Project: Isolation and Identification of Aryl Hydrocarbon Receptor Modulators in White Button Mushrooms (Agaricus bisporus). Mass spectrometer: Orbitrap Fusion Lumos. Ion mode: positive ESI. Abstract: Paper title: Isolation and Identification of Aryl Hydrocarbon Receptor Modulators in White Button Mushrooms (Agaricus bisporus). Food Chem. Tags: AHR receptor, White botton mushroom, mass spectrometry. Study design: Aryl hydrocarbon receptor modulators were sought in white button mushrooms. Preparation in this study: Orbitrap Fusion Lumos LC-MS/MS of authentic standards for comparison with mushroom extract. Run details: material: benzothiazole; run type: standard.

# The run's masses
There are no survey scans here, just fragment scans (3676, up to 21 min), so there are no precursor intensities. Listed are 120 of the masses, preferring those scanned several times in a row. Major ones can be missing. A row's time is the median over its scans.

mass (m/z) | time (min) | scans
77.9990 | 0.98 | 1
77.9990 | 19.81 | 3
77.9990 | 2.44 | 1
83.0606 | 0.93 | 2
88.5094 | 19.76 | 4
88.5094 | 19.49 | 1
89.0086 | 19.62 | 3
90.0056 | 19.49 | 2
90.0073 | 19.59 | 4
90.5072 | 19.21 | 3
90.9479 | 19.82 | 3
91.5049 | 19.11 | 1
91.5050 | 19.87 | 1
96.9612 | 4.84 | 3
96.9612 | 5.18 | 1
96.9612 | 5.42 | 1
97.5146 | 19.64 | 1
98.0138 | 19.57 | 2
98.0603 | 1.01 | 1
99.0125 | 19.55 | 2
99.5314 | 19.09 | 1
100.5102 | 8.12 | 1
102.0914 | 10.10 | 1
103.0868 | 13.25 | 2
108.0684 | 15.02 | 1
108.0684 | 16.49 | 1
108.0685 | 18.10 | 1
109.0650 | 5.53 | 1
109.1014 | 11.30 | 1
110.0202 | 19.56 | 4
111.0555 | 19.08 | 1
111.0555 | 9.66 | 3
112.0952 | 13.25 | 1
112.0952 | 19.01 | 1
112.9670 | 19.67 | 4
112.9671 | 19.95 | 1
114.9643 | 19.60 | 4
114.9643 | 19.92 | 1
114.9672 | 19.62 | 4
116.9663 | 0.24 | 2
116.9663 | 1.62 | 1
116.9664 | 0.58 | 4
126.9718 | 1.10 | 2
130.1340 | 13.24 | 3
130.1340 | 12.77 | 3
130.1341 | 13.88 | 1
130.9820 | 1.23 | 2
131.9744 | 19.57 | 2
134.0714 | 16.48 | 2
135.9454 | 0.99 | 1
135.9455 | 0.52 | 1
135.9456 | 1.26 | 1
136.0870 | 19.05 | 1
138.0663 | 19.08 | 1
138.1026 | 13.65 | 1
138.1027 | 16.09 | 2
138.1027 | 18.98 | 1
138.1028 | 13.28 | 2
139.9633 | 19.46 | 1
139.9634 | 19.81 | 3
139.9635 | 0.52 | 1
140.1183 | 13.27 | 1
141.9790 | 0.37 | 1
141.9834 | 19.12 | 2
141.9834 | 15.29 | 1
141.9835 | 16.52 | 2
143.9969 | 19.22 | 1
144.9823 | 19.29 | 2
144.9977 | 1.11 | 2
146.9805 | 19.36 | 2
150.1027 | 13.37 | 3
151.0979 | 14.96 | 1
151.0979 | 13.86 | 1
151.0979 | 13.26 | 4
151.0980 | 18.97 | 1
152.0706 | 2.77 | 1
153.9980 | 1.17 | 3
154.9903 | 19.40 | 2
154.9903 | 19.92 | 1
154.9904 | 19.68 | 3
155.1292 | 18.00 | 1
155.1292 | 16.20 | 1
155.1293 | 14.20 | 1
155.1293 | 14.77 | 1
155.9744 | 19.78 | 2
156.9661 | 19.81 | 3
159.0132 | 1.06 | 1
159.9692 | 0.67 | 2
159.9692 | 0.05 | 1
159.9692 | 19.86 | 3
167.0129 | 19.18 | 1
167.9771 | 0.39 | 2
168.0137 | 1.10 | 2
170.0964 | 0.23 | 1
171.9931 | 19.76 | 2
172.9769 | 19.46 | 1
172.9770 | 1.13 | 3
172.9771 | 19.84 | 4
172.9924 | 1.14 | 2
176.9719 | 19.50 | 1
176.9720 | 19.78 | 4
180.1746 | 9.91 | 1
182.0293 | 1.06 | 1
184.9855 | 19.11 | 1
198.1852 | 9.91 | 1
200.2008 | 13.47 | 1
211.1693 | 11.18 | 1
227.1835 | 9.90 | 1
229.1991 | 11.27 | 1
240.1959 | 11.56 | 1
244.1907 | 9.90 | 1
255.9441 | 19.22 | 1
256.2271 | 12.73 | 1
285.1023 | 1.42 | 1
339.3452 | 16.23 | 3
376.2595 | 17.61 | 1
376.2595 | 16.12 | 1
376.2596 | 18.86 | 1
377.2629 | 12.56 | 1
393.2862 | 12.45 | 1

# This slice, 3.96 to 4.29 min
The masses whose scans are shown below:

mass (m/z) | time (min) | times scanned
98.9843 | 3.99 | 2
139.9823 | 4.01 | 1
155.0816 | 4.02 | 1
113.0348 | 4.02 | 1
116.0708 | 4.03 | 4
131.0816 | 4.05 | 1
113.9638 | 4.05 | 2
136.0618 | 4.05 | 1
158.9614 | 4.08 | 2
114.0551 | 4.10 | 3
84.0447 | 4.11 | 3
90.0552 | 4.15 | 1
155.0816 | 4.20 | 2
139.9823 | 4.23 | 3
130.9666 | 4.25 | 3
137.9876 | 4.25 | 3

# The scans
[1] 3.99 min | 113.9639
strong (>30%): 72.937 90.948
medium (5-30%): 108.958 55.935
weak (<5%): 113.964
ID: Likely iron adduct ion: FeC2H4NO+. Estimated probability 0.97.

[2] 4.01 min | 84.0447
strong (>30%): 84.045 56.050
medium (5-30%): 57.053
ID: Ion formula probably C4H6NO+. Estimated probability 0.71.
Peak assignments: 56.050 = C3H6N+ (CO lost); 84.045 = precursor

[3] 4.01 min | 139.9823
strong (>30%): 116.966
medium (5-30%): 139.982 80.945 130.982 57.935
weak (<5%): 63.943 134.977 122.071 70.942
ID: Reads as inorganic or metal-containing ion. Estimated probability 0.65.

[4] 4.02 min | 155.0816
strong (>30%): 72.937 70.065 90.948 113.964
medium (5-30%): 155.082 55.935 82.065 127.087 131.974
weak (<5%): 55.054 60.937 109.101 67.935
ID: Ion formula probably C7H11N2O2+. Some main peaks are unassigned, so the spectrum may be mixed.

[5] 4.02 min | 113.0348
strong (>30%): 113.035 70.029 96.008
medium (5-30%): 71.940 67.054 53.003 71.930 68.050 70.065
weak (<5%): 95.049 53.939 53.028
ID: Likely Uracil, O=c1cc[nH]c(=O)[nH]1 (C4H4N2O2, [M+H]+). Estimated probability 0.71. Likely class: Diazines.
Structure candidates for C4H4N2O2 [M+H]+, most likely first: 0.71 Uracil, O=c1cc[nH]c(=O)[nH]1; 0.04 4-iminooxazin-3-one, N=c1cco[nH]c1=O; 0.25 something else
Peak assignments: 53.003 = C3HO+ (CH4N2O lost); 70.029 = C3H4NO+ (HNCO lost); 96.008 = C4H2NO2+ (NH3 lost); 113.035 = precursor

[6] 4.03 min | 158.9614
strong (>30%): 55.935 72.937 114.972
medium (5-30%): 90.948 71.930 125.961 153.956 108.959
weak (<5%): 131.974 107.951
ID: Reads as salt cluster ion. Estimated probability 0.80.

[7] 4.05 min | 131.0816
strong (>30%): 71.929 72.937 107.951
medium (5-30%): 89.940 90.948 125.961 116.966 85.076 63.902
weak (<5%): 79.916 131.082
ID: Reads as inorganic or metal-containing ion. Estimated probability 0.80.

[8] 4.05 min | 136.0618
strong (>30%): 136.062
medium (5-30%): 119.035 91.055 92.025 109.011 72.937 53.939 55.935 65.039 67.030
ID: Composition C5H6N5+; not identified further.

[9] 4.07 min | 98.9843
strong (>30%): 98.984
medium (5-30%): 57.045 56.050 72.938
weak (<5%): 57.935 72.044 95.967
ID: Unassigned.

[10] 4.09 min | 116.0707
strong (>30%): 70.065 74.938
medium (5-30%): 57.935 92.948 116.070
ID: Likely Proline, O=C(O)C1CCCN1 (C5H9NO2, [M+H]+). Estimated probability 0.90. Likely class: Carboxylic acids and derivatives.
Structure candidates for C5H9NO2 [M+H]+, most likely first: 0.90 Proline, O=C(O)C1CCCN1; 0.10 something else
Peak assignments: 70.065 = C4H8N+ pyrrolinium (proline/pyrrolidine immonium); 116.070 = precursor

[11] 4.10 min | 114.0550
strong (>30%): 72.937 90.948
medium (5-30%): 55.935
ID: Ion formula probably C5H8NO2+. Some main peaks are unassigned, so the spectrum may be mixed.

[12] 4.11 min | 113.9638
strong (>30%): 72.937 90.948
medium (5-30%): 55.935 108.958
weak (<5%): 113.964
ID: Reads as inorganic or metal-containing ion. Estimated probability 0.80.

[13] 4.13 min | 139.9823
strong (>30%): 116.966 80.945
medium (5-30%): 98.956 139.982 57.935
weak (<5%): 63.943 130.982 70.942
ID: Reads as inorganic or metal-containing ion. Estimated probability 0.80.

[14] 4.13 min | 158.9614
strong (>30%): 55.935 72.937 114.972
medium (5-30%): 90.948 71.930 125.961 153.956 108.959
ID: Reads as salt cluster ion. Estimated probability 0.80.

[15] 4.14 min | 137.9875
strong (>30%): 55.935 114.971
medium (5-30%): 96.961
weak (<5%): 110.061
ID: Reads as inorganic or metal-containing ion. Estimated probability 0.80.

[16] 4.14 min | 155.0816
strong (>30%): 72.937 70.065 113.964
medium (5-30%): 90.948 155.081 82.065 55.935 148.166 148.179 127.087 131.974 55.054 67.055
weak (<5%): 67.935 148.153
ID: Ion formula probably C7H11N2O2+. Some main peaks are unassigned, so the spectrum may be mixed.

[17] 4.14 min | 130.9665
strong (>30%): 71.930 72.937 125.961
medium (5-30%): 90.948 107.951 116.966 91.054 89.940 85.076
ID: Reads as inorganic or metal-containing ion. Estimated probability 0.80.

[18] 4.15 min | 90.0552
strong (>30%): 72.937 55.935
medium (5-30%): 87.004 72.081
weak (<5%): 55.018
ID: Ion formula probably C3H8NO2+. Some main peaks are unassigned, so the spectrum may be mixed.

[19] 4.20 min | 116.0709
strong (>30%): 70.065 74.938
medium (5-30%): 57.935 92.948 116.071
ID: Likely Proline, O=C(O)C1CCCN1 (C5H9NO2, [M+H]+). Estimated probability 0.90. Likely class: Carboxylic acids and derivatives.
Structure candidates for C5H9NO2 [M+H]+, most likely first: 0.90 Proline, O=C(O)C1CCCN1; 0.10 something else
Peak assignments: 70.065 = C4H8N+ pyrrolinium (proline/pyrrolidine immonium); 116.071 = precursor

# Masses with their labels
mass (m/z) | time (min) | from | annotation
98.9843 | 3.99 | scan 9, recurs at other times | unassigned (perhaps background, or a peak's tail)
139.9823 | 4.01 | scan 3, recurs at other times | probably an inorganic or metal-containing ion (perhaps background, or a peak's tail)
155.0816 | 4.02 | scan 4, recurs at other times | tentatively C7H11N2O2+ (the spectrum may be mixed) (perhaps background, or a peak's tail)
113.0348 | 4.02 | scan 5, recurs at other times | likely Uracil, C4H4N2O2 [M+H]+ (perhaps background, or a peak's tail)
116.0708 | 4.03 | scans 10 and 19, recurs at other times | likely Proline, C5H9NO2 [M+H]+ (perhaps background, or a peak's tail)
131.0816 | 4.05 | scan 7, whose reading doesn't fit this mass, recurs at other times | unassigned (perhaps background, or a peak's tail)
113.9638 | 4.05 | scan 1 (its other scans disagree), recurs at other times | probably an iron adduct ion (perhaps background, or a peak's tail)
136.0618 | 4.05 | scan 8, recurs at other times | probably C5H6N5+ (perhaps background, or a peak's tail)
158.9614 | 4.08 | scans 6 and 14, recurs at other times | probably a salt cluster ion (perhaps background, or a peak's tail)
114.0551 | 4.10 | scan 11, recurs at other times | tentatively C5H8NO2+ (the spectrum may be mixed) (perhaps background, or a peak's tail)
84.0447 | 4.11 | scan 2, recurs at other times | tentatively C4H6NO+ (perhaps background, or a peak's tail)
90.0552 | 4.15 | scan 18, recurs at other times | tentatively C3H8NO2+ (the spectrum may be mixed) (perhaps background, or a peak's tail)
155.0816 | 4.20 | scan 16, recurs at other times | tentatively C7H11N2O2+ (the spectrum may be mixed) (perhaps background, or a peak's tail)
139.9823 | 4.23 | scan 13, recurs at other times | probably an inorganic or metal-containing ion (perhaps background, or a peak's tail)
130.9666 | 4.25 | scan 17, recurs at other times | probably an inorganic or metal-containing ion (perhaps background, or a peak's tail)
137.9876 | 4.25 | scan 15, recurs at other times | probably an inorganic or metal-containing ion (perhaps background, or a peak's tail)